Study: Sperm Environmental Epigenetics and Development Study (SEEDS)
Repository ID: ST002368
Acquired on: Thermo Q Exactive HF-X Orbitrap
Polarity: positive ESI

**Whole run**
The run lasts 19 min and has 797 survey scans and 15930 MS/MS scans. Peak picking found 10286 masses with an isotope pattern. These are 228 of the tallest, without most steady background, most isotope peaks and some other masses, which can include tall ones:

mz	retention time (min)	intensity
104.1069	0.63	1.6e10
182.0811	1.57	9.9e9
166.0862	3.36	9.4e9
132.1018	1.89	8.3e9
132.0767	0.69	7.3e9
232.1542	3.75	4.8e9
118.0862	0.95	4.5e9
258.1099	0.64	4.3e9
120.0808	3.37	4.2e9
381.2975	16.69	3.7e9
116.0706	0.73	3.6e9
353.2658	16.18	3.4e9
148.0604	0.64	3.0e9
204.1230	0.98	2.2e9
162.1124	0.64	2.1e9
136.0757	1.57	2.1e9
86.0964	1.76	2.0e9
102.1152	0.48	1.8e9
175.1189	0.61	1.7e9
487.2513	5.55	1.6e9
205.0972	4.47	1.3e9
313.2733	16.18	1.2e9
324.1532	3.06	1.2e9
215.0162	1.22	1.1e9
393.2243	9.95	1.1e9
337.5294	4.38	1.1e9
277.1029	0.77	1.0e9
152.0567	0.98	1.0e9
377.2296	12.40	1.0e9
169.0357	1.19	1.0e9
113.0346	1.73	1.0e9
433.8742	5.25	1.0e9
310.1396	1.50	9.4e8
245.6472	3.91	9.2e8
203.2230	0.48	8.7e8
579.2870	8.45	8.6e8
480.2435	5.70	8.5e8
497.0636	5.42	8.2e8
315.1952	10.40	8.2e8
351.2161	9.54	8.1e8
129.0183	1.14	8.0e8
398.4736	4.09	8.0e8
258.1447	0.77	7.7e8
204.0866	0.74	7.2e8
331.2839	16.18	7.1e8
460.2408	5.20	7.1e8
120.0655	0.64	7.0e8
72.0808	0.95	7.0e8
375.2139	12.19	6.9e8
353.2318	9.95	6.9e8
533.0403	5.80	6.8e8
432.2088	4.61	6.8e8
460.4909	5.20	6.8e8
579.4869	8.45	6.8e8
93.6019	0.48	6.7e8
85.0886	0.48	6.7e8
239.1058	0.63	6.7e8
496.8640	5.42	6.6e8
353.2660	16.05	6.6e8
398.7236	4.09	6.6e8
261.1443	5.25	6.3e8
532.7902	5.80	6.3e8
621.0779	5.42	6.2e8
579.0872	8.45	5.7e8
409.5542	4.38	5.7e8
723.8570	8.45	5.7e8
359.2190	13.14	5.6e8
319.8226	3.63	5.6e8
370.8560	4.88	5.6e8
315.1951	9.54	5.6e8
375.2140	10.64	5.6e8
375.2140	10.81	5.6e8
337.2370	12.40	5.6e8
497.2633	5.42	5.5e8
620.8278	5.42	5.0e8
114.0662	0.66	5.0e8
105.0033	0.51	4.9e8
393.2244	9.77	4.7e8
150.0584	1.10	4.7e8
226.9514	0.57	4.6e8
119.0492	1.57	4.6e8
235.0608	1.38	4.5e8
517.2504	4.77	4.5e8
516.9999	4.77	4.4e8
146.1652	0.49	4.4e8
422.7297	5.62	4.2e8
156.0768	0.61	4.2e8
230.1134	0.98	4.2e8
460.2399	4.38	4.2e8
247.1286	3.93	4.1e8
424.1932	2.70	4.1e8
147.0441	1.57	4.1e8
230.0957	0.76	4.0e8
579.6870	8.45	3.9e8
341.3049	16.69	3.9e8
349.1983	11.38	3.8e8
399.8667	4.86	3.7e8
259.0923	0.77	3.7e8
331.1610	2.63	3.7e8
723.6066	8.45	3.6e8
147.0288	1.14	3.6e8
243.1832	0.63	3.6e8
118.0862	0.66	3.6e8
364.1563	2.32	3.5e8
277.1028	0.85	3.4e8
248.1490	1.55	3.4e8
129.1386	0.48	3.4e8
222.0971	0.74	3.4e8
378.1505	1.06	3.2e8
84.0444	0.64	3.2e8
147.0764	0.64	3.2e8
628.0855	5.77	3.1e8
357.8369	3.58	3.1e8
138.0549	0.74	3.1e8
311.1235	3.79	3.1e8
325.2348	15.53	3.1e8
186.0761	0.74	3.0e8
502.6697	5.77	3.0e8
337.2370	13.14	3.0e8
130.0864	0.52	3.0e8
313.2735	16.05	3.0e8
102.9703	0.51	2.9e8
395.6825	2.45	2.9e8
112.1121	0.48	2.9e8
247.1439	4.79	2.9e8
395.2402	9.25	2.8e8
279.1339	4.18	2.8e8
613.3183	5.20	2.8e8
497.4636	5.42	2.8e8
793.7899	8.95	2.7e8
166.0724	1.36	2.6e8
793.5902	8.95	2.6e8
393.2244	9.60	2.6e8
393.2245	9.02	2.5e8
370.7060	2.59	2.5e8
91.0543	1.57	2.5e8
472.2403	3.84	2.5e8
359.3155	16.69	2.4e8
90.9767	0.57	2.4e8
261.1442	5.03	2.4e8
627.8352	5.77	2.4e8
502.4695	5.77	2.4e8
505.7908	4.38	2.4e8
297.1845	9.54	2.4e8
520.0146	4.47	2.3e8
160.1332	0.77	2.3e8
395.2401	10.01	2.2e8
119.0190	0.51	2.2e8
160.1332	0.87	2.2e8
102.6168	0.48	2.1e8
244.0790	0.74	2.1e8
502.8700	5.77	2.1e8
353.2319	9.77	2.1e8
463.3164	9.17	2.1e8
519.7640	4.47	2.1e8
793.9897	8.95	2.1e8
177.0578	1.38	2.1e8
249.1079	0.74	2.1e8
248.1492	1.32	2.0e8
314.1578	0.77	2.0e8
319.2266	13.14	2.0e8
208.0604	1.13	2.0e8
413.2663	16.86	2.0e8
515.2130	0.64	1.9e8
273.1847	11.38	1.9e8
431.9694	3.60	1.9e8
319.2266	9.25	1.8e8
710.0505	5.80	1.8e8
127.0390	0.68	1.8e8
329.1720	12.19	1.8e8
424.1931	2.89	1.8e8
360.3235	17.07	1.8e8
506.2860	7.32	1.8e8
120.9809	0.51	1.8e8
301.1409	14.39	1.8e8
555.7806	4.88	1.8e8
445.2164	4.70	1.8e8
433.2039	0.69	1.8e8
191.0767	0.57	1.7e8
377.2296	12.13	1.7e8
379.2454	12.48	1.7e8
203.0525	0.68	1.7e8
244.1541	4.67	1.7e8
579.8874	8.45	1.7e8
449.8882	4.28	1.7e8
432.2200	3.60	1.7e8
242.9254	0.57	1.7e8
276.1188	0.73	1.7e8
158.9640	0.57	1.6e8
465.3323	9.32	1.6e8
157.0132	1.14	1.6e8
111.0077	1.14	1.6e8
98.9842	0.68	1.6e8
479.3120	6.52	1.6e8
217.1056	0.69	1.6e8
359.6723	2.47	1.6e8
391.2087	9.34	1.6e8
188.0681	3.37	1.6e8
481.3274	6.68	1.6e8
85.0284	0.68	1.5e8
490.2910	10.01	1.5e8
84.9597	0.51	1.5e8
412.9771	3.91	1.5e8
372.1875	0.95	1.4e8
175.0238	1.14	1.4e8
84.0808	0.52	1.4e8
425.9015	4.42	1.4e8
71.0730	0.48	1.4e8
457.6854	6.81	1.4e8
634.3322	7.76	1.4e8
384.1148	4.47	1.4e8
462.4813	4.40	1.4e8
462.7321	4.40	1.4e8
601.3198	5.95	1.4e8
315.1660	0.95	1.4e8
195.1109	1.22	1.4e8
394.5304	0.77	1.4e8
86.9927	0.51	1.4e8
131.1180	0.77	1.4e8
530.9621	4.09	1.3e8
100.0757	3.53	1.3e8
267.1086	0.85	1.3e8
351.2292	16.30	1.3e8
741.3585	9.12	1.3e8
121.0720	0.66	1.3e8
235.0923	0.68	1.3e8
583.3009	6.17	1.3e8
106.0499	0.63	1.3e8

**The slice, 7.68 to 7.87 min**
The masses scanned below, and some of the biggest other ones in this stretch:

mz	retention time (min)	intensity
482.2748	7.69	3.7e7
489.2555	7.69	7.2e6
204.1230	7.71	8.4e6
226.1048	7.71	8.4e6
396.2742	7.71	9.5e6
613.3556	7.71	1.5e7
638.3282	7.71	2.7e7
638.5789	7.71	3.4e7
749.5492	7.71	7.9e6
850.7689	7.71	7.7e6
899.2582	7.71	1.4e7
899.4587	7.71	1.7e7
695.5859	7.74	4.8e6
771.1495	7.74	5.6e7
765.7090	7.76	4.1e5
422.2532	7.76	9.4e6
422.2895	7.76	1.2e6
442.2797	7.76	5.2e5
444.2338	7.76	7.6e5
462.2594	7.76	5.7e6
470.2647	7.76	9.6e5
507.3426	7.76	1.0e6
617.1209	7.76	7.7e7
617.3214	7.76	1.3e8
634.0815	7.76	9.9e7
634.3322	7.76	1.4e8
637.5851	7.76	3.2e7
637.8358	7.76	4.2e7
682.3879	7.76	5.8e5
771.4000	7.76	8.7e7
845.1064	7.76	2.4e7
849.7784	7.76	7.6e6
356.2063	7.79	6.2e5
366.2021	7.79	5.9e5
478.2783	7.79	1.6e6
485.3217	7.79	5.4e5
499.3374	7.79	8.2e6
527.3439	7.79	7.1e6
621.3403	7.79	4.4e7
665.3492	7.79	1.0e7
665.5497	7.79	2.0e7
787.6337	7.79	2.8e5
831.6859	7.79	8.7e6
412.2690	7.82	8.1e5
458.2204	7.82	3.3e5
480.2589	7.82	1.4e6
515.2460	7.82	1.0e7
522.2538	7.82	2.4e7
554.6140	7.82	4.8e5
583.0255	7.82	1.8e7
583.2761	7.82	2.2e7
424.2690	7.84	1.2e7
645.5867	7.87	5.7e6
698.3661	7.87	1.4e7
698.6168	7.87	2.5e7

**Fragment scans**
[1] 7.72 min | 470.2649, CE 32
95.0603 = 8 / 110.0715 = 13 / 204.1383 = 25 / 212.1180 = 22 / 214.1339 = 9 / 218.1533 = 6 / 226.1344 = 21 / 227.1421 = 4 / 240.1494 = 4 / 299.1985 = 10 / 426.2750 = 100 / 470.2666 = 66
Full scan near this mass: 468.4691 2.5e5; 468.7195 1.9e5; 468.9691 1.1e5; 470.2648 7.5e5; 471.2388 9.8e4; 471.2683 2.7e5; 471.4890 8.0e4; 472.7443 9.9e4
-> Best ion formula, uncertain: C26H36N3O5+.
Assigned peaks:
- m/z 95.0603 C5H7N2+
- m/z 110.0715 C5H8N3+
- m/z 204.1383 C13H18NO+
- m/z 212.1180 C13H14N3+
- m/z 214.1339 C13H16N3+
- m/z 218.1533 C14H20NO+
- m/z 226.1344 C14H16N3+
- m/z 240.1494 C15H18N3+
- m/z 299.1985 C18H25N3O+•
- m/z 426.2750 C25H36N3O3+ (CO2 lost)
- m/z 470.2666 C26H36N3O5+ precursor

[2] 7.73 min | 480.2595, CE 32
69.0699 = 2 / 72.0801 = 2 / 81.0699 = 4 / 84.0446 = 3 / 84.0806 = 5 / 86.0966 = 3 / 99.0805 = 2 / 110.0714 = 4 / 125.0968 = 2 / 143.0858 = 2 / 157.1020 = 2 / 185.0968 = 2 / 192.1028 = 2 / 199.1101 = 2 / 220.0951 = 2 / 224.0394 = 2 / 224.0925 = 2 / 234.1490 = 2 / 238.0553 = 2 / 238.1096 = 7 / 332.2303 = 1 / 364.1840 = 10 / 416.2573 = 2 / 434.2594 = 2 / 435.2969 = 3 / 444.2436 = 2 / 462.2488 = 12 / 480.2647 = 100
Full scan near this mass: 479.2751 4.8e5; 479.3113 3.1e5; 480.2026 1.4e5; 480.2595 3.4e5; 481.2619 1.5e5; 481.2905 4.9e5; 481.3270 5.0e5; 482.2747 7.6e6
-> Mass differences fit H2O to 462.2488. Fragments with one fitting formula: 143.0858 C11H11+, 110.0714 C5H8N3+, 99.0805 C6H11O+, 86.0966 C5H12N+, 84.0806 C5H10N+, 84.0446 C4H6NO+, 81.0699 C6H9+, 69.0699 C5H9+. Often a marker: 110.0714 (histidine immonium), 86.0966 (leucine or isoleucine immonium), 84.0806 (lysine or pipecolate immonium); isomers are possible. No formula scored well. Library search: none. The spectrum may be mixed.

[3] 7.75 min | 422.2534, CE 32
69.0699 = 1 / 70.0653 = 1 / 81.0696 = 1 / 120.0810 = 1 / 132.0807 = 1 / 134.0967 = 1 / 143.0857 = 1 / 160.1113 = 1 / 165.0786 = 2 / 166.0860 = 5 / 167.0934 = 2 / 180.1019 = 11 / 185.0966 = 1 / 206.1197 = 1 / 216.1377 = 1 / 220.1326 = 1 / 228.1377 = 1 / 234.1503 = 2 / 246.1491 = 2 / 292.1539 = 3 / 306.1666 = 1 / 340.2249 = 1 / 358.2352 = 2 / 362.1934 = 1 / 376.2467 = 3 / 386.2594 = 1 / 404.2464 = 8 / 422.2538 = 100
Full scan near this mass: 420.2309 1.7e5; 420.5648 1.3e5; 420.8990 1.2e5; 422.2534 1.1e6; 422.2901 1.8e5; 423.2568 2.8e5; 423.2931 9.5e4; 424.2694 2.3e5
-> Best ion formula, uncertain: C23H36NO6+.
Assigned peaks:
- m/z 69.0699 C5H9+
- m/z 70.0653 C4H8N+
- m/z 81.0696 C6H9+
- m/z 120.0810 C8H10N+
- m/z 132.0807 C9H10N+
- m/z 134.0967 C9H12N+
- m/z 143.0857 C11H11+
- m/z 160.1113 C11H14N+
- m/z 165.0786 C9H11NO2+•
- m/z 166.0860 C9H12NO2+
- m/z 167.0934 C9H13NO2+•
- m/z 180.1019 C10H14NO2+
- m/z 185.0966 C13H13O+
- m/z 216.1377 C14H18NO+
- m/z 220.1326 C13H18NO2+
- m/z 228.1377 C15H18NO+ (C8H18O5 lost)
- m/z 246.1491 C15H20NO2+ (C8H16O4 lost)
- m/z 292.1539 C16H22NO4+ (C7H14O2 lost)
- m/z 422.2538 C23H36NO6+ precursor

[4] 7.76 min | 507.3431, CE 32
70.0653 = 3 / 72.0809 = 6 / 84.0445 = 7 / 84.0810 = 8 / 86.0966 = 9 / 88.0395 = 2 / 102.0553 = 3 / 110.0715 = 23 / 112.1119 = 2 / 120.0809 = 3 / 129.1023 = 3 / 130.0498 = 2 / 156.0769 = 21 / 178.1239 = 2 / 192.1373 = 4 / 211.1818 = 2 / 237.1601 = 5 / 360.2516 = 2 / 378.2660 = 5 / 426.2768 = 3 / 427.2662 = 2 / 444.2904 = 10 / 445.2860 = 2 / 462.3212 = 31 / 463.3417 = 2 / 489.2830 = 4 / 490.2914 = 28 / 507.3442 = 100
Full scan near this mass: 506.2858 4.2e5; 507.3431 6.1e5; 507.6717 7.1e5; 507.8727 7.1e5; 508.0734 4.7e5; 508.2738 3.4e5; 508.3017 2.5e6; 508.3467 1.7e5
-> Mass differences fit CH3NO to 462.3212. Fragments with one fitting formula: 156.0769 C6H10N3O2+, 130.0498 C5H8NO3+, 129.1023 C6H13N2O+, 120.0809 C8H10N+, 112.1119 C7H14N+, 110.0715 C5H8N3+, 102.0553 C4H8NO2+, 88.0395 C3H6NO2+, 86.0966 C5H12N+, 84.0810 C5H10N+, 84.0445 C4H6NO+, 72.0809 C4H10N+, 70.0653 C4H8N+. Often a marker: 110.0715 (histidine immonium), 86.0966 (leucine or isoleucine immonium), 84.0810 (lysine or pipecolate immonium); isomers are possible. No formula scored well. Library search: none. The spectrum may be mixed.

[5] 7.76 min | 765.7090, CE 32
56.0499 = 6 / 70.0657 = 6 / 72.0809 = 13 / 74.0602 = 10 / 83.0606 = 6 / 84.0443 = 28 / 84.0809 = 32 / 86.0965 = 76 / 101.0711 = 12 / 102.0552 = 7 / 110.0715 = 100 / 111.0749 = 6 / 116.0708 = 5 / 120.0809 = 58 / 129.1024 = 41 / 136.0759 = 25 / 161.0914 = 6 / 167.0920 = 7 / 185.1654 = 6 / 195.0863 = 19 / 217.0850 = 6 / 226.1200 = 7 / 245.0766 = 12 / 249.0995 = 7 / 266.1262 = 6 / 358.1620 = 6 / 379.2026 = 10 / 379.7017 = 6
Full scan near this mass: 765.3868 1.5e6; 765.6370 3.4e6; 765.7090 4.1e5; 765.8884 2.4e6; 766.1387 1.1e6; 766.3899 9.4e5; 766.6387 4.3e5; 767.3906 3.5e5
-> Fragments with one fitting formula: 136.0759 C8H10NO+, 129.1024 C6H13N2O+, 120.0809 C8H10N+, 116.0708 C5H10NO2+, 110.0715 C5H8N3+, 102.0552 C4H8NO2+, 101.0711 C4H9N2O+, 86.0965 C5H12N+, 84.0809 C5H10N+, 84.0443 C4H6NO+, 83.0606 C4H7N2+, 74.0602 C3H8NO+, 72.0809 C4H10N+, 70.0657 C4H8N+, 56.0499 C3H6N+. Often a marker: 136.0759 (tyrosine immonium), 120.0809 (phenylalanine immonium), 110.0715 (histidine immonium); isomers are possible. No formula scored well. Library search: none. The spectrum may be mixed.

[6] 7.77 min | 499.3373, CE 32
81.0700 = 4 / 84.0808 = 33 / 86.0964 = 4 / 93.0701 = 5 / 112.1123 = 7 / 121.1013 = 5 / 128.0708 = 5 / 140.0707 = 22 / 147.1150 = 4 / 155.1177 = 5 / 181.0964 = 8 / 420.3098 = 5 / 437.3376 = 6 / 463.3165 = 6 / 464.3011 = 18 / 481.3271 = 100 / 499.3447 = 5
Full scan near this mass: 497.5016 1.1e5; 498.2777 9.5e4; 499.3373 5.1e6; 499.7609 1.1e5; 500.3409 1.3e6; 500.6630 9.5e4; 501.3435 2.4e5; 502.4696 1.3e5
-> Best ion formula, uncertain: C26H47N2O7+.
Assigned peaks:
- m/z 81.0700 C6H9+
- m/z 84.0808 C5H10N+
- m/z 86.0964 C5H12N+
- m/z 93.0701 C7H9+
- m/z 112.1123 C7H14N+
- m/z 121.1013 C9H13+
- m/z 128.0708 C6H10NO2+
- m/z 140.0707 C7H10NO2+
- m/z 155.1177 C8H15N2O+
- m/z 181.0964 C9H13N2O2+
- m/z 420.3098 C25H42NO4+ (CH5NO3 lost)
- m/z 437.3376 C25H45N2O4+ (CH2O3 lost)
- m/z 463.3165 C26H43N2O5+ (2 H2O lost)
- m/z 464.3011 C26H42NO6+ (H2O + NH3 lost)
- m/z 481.3271 C26H45N2O6+ (H2O lost)

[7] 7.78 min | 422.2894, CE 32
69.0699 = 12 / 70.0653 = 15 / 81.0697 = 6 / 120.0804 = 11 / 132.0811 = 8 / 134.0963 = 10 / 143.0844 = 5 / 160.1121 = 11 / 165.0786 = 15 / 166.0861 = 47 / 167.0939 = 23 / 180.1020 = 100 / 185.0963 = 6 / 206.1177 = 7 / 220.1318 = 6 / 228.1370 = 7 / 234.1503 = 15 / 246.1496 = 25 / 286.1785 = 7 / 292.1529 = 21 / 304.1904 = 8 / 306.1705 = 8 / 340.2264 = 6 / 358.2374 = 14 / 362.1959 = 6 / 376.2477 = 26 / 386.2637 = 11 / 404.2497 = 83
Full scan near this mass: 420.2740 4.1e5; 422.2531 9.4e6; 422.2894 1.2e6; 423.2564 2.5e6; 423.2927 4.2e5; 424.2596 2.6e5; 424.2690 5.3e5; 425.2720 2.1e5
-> Best ion formula, uncertain: C24H40NO5+. A better scan would help confirm this. The spectrum may be mixed.
Assigned peaks:
- m/z 69.0699 C5H9+
- m/z 70.0653 C4H8N+
- m/z 81.0697 C6H9+
- m/z 120.0804 C8H10N+
- m/z 132.0811 C9H10N+
- m/z 134.0963 C9H12N+
- m/z 160.1121 C11H14N+
- m/z 165.0786 C9H11NO2+•
- m/z 166.0861 C9H12NO2+
- m/z 167.0939 C9H13NO2+•
- m/z 180.1020 C10H14NO2+
- m/z 185.0963 C13H13O+
- m/z 206.1177 C12H16NO2+
- m/z 246.1496 C15H20NO2+ (C9H20O3 lost)
- m/z 304.1904 C18H26NO3+ (C6H14O2 lost)
- m/z 306.1705 C17H24NO4+ (C7H16O lost)
- m/z 340.2264 C22H30NO2+
- m/z 358.2374 C22H32NO3+
- m/z 376.2477 C22H34NO4+ (C2H6O lost)

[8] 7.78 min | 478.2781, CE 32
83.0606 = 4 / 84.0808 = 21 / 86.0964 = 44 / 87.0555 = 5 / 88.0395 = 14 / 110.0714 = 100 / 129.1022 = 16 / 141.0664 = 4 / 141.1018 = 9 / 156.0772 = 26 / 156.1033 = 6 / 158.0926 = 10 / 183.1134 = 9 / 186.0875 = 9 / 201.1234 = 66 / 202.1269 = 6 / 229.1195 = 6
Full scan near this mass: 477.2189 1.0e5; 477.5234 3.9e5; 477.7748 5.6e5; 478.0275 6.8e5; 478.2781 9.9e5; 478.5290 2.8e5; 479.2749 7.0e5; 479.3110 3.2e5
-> Fragments with one fitting formula: 158.0926 C6H12N3O2+, 156.0772 C6H10N3O2+, 129.1022 C6H13N2O+, 110.0714 C5H8N3+, 88.0395 C3H6NO2+, 86.0964 C5H12N+, 84.0808 C5H10N+. Often a marker: 110.0714 (histidine immonium), 86.0964 (leucine or isoleucine immonium), 84.0808 (lysine or pipecolate immonium); isomers are possible. No formula scored well. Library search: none. The spectrum may be mixed.

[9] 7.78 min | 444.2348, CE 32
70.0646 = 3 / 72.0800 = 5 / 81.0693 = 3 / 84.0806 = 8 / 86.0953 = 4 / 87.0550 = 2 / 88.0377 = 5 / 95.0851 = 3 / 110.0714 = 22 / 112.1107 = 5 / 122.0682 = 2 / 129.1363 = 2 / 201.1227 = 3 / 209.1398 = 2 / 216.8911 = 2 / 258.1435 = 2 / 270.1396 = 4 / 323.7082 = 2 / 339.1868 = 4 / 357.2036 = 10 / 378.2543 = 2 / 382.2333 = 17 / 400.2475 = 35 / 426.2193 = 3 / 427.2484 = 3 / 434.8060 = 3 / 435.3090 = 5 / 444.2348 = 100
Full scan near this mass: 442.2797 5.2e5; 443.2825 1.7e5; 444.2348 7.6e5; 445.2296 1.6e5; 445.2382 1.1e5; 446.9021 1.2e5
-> Best ion formula, uncertain: C23H35NNaO6+. This ion alone may not settle the call.

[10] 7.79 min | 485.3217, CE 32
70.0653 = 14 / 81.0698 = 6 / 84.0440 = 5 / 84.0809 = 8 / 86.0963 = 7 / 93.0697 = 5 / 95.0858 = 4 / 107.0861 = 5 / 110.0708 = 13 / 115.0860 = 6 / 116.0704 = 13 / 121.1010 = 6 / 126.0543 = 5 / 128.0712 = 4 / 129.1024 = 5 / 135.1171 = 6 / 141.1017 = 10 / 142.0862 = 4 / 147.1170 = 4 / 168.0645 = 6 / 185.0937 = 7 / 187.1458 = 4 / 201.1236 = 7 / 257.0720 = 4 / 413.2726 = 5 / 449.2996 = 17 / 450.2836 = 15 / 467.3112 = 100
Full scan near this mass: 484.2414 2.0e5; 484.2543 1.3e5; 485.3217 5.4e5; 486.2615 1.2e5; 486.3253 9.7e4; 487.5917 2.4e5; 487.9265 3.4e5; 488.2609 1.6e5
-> Best ion formula, uncertain: C25H45N2O7+.
Assigned peaks:
- m/z 70.0653 C4H8N+
- m/z 81.0698 C6H9+
- m/z 84.0440 C4H6NO+
- m/z 84.0809 C5H10N+
- m/z 86.0963 C5H12N+
- m/z 93.0697 C7H9+
- m/z 95.0858 C7H11+
- m/z 107.0861 C8H11+
- m/z 115.0860 C5H11N2O+
- m/z 116.0704 C5H10NO2+
- m/z 121.1010 C9H13+
- m/z 126.0543 C6H8NO2+
- m/z 128.0712 C6H10NO2+
- m/z 129.1024 C6H13N2O+
- m/z 135.1171 C10H15+
- m/z 141.1017 C7H13N2O+
- m/z 142.0862 C7H12NO2+
- m/z 147.1170 C11H15+
- m/z 201.1236 C9H17N2O3+
- m/z 450.2836 C25H40NO6+ (H2O + NH3 lost)
- m/z 467.3112 C25H43N2O6+ (H2O lost)

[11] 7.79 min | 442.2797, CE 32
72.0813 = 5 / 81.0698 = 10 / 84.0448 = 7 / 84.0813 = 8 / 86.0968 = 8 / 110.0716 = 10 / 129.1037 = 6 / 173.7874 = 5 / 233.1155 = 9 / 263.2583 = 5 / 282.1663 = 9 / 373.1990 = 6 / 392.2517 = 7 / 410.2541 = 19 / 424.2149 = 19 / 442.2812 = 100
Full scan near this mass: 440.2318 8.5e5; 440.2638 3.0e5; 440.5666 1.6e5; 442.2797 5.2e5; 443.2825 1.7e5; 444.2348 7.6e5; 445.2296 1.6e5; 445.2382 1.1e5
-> Mass differences fit CH4O to 410.2541. Fragments with one fitting formula: 110.0716 C5H8N3+, 86.0968 C5H12N+, 84.0813 C5H10N+, 84.0448 C4H6NO+, 81.0698 C6H9+, 72.0813 C4H10N+. Often a marker: 110.0716 (histidine immonium), 86.0968 (leucine or isoleucine immonium), 84.0813 (lysine or pipecolate immonium); isomers are possible. No formula scored well. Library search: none.

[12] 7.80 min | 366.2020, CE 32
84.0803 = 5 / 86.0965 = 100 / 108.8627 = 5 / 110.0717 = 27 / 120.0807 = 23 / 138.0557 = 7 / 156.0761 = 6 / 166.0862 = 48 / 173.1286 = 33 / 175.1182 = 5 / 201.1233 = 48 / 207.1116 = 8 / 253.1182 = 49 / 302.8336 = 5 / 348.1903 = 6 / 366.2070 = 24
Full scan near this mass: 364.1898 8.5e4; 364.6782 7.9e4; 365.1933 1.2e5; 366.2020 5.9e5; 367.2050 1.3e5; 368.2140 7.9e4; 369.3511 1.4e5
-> Composition C18H28N3O5+; not identified further. Likely class: Polypeptides.
Assigned peaks:
- m/z 84.0803 C5H10N+
- m/z 86.0965 C5H12N+
- m/z 110.0717 C5H8N3+
- m/z 120.0807 C8H10N+
- m/z 138.0557 C7H8NO2+
- m/z 156.0761 C6H10N3O2+
- m/z 166.0862 C9H12NO2+
- m/z 173.1286 C8H17N2O2+ (C10H11NO3 lost)
- m/z 201.1233 C9H17N2O3+ (C9H11NO2 lost)
- m/z 253.1182 C12H17N2O4+ (C6H11NO lost)

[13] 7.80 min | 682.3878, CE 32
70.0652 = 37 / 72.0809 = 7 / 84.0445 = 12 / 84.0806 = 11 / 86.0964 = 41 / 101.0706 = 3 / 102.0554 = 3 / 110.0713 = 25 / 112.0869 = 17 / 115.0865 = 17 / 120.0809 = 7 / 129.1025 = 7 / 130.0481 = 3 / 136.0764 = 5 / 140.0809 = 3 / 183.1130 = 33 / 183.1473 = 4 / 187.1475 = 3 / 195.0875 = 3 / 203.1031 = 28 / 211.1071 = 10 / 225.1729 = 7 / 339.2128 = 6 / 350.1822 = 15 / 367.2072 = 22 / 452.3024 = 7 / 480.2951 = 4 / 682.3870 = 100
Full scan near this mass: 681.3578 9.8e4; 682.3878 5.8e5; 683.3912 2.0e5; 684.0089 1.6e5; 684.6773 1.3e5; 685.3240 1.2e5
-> Likely formula C30H51N9O9 ([M+H]+, ion C30H52N9O9+). Likely class: Polypeptides.
Assigned peaks:
- m/z 70.0652 C4H8N+
- m/z 72.0809 C4H10N+
- m/z 84.0445 C4H6NO+
- m/z 84.0806 C5H10N+
- m/z 86.0964 C5H12N+
- m/z 101.0706 C4H9N2O+
- m/z 102.0554 C4H8NO2+
- m/z 110.0713 C5H8N3+
- m/z 112.0869 C5H10N3+
- m/z 115.0865 C5H11N2O+
- m/z 120.0809 C8H10N+
- m/z 129.1025 C6H13N2O+
- m/z 136.0764 C8H10NO+
- m/z 183.1130 C9H15N2O2+
- m/z 187.1475 C14H19+
- m/z 195.0875 C8H11N4O2+
- m/z 203.1031 C8H15N2O4+
- m/z 211.1071 C10H15N2O3+
- m/z 339.2128 C14H31N2O7+
- m/z 682.3870 C30H52N9O9+ precursor
Candidates for C30H51N9O9 [M+H]+, with the chance of each:
- CCC(C)C(NC(=O)C(CCCNC(=N)N)NC(=O)C(NC(=O)C1CCC(=O)N1)C(C)C)C(=O)N1CCCC1C(=O)NC(CO)C(=O)O (in silico) (0.13)
- other (0.87)

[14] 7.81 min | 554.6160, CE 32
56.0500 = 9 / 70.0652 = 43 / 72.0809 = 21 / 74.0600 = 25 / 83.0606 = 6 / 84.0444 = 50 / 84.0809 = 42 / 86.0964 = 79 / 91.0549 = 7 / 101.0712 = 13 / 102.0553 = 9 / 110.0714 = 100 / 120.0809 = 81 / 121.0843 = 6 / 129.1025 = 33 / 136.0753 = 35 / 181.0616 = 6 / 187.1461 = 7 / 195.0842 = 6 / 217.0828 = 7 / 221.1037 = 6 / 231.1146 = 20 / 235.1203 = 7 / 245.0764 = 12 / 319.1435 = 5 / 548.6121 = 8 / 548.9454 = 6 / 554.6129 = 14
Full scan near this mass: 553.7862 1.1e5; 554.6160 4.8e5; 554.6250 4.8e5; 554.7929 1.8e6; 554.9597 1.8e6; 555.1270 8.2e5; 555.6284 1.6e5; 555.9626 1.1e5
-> Fragments with one fitting formula: 129.1025 C6H13N2O+, 120.0809 C8H10N+, 110.0714 C5H8N3+, 102.0553 C4H8NO2+, 101.0712 C4H9N2O+, 86.0964 C5H12N+, 84.0809 C5H10N+, 84.0444 C4H6NO+, 83.0606 C4H7N2+, 74.0600 C3H8NO+, 72.0809 C4H10N+, 70.0652 C4H8N+, 56.0500 C3H6N+. Often a marker: 120.0809 (phenylalanine immonium), 110.0714 (histidine immonium), 86.0964 (leucine or isoleucine immonium); isomers are possible. No formula scored well. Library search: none. The spectrum may be mixed.

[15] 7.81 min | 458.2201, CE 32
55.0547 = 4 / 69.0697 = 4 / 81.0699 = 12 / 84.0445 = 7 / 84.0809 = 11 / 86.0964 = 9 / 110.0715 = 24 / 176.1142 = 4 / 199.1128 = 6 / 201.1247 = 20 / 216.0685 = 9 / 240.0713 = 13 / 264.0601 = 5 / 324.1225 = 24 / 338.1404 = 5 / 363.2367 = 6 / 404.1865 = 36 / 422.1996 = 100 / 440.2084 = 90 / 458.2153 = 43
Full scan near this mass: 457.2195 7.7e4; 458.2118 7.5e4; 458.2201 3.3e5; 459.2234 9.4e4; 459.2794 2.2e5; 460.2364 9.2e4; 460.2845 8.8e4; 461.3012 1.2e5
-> Mass differences fit 2 H2O to 422.1996. Fragments with one fitting formula: 110.0715 C5H8N3+, 86.0964 C5H12N+, 84.0809 C5H10N+, 84.0445 C4H6NO+, 81.0699 C6H9+. Often a marker: 110.0715 (histidine immonium); isomers are possible. No formula scored well. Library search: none.

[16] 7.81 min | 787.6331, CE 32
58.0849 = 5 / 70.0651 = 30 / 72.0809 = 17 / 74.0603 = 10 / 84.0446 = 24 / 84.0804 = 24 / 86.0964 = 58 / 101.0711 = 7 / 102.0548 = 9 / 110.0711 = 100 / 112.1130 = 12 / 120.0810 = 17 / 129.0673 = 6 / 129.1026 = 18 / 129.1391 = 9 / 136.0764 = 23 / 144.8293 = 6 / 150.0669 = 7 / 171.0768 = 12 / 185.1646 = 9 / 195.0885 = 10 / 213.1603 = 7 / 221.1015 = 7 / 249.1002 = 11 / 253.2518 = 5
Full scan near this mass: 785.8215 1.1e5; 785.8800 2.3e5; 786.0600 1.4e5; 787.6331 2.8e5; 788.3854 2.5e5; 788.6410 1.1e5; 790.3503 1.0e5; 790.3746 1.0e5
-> Fragments with one fitting formula: 171.0768 C7H11N2O3+, 129.1391 C7H17N2+, 129.1026 C6H13N2O+, 120.0810 C8H10N+, 110.0711 C5H8N3+, 102.0548 C4H8NO2+, 101.0711 C4H9N2O+, 86.0964 C5H12N+, 84.0804 C5H10N+, 84.0446 C4H6NO+, 74.0603 C3H8NO+, 72.0809 C4H10N+, 70.0651 C4H8N+. Often a marker: 120.0810 (phenylalanine immonium), 110.0711 (histidine immonium), 86.0964 (leucine or isoleucine immonium); isomers are possible. No formula scored well. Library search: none.

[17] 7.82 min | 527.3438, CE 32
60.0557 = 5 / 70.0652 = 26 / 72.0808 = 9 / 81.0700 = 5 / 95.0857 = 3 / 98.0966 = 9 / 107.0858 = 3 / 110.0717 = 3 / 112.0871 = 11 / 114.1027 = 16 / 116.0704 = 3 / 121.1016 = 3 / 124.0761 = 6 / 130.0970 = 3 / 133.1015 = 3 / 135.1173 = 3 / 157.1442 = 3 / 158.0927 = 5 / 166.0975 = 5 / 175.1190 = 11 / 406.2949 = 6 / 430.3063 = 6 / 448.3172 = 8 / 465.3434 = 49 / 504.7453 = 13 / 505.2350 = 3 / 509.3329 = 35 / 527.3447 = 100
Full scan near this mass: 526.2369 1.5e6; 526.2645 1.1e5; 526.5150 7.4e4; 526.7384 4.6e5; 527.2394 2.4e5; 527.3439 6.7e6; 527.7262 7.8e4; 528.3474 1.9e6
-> Likely formula C26H46N4O7 ([M+H]+, ion C26H47N4O7+).
Assigned peaks:
- m/z 70.0652 C4H8N+
- m/z 72.0808 C4H10N+
- m/z 81.0700 C6H9+
- m/z 95.0857 C7H11+
- m/z 98.0966 C6H12N+
- m/z 107.0858 C8H11+
- m/z 110.0717 C5H8N3+
- m/z 112.0871 C5H10N3+
- m/z 114.1027 C5H12N3+
- m/z 116.0704 C5H10NO2+
- m/z 121.1016 C9H13+
- m/z 124.0761 C7H10NO+
- m/z 130.0970 C5H12N3O+
- m/z 133.1015 C10H13+
- m/z 135.1173 C10H15+
- m/z 157.1442 C7H17N4+
- m/z 158.0927 C6H12N3O2+
- m/z 166.0975 C8H12N3O+
- m/z 175.1190 C6H15N4O2+
- m/z 406.2949 C24H40NO4+ (C2H7N3O3 lost)
- m/z 430.3063 C25H40N3O3+
- m/z 448.3172 C25H42N3O4+ (CH5NO3 lost)
- m/z 465.3434 C25H45N4O4+ (CH2O3 lost)
- m/z 509.3329 C26H45N4O6+ (H2O lost)
- m/z 527.3447 C26H47N4O7+ precursor

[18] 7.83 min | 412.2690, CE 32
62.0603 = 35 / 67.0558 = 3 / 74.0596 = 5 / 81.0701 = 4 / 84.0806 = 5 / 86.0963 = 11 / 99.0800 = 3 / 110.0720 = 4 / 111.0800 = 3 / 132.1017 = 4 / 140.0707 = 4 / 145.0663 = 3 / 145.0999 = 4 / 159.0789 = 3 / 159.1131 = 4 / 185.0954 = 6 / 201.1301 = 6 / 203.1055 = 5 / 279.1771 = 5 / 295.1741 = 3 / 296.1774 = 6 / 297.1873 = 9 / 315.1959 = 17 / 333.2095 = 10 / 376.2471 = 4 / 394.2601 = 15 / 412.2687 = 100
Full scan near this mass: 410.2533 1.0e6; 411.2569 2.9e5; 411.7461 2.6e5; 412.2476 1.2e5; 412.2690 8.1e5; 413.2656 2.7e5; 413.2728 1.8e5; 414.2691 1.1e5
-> Best ion formula, uncertain: C22H38NO6+.
Assigned peaks:
- m/z 62.0603 C2H8NO+
- m/z 74.0596 C3H8NO+
- m/z 81.0701 C6H9+
- m/z 84.0806 C5H10N+
- m/z 86.0963 C5H12N+
- m/z 99.0800 C6H11O+
- m/z 111.0800 C7H11O+
- m/z 132.1017 C6H14NO2+
- m/z 140.0707 C7H10NO2+
- m/z 185.0954 C13H13O+
- m/z 296.1774 C20H24O2+•
- m/z 315.1959 C20H27O3+
- m/z 376.2471 C22H34NO4+ (2 H2O lost)
- m/z 394.2601 C22H36NO5+ (H2O lost)
- m/z 412.2687 C22H38NO6+ precursor

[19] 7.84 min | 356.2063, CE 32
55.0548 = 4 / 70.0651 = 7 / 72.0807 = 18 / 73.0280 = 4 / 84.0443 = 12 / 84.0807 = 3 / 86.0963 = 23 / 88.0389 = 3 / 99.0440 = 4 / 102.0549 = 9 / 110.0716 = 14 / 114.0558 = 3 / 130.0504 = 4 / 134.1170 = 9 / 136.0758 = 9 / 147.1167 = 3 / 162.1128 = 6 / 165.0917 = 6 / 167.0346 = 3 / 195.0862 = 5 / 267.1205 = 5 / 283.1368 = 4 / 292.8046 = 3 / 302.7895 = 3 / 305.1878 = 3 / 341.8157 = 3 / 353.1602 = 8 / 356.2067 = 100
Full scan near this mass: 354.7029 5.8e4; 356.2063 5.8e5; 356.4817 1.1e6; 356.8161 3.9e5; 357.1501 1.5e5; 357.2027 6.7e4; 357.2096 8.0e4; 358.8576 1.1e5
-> Fragments with one fitting formula: 165.0917 C10H13O2+, 162.1128 C7H16NO3+, 147.1167 C11H15+, 136.0758 C8H10NO+, 130.0504 C5H8NO3+, 110.0716 C5H8N3+, 102.0549 C4H8NO2+, 99.0440 C5H7O2+, 88.0389 C3H6NO2+, 86.0963 C5H12N+, 84.0807 C5H10N+, 84.0443 C4H6NO+, 73.0280 C3H5O2+, 72.0807 C4H10N+, 70.0651 C4H8N+, 55.0548 C4H7+. Often a marker: 136.0758 (tyrosine immonium), 110.0716 (histidine immonium), 86.0963 (leucine or isoleucine immonium); isomers are possible. No formula scored well. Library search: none. The spectrum may be mixed.

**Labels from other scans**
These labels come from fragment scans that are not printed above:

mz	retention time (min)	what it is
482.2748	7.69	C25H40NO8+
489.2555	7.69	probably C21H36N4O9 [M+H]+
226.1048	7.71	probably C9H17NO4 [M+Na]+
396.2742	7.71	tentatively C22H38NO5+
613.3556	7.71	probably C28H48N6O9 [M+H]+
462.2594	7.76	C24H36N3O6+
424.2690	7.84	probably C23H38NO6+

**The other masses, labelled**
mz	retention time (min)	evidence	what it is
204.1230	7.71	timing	probably [M+H]+ of the molecule that gives 226.1048 (C9H17NO4)
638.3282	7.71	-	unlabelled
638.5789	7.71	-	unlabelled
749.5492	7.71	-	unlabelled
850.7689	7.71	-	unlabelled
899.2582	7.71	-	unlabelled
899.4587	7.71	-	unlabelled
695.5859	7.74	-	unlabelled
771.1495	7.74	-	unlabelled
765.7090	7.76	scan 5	unlabelled
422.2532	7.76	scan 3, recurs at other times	tentatively C23H36NO6+ (perhaps background, or a peak's tail)
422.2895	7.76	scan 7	tentatively C24H40NO5+ (the spectrum may be mixed)
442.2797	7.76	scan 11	unlabelled
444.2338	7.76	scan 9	tentatively C23H35NNaO6+
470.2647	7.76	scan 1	tentatively C26H36N3O5+
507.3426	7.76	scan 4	unlabelled
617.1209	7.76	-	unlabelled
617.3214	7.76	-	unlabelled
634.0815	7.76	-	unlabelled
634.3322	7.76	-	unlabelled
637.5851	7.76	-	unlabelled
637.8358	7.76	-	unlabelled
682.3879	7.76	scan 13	probably C30H51N9O9 [M+H]+
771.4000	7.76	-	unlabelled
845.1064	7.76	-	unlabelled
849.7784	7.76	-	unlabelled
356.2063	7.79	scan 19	unlabelled
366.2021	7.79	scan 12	C18H28N3O5+
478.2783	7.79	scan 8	unlabelled
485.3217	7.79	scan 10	tentatively C25H45N2O7+
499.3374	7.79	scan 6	tentatively C26H47N2O7+
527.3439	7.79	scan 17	probably C26H46N4O7 [M+H]+
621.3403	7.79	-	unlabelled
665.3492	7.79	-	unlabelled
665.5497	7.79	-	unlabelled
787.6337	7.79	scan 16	unlabelled
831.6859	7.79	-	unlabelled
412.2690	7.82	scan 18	tentatively C22H38NO6+
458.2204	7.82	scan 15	unlabelled
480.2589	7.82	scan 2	unlabelled
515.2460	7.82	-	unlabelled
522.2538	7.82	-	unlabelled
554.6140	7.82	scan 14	unlabelled
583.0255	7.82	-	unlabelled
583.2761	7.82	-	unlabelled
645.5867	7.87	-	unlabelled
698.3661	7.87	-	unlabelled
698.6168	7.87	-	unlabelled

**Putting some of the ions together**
- At 7.71 min, 2 masses probably come from one molecule, C9H17NO4: 226.1048 [M+Na]+ and 204.1230 [M+H]+.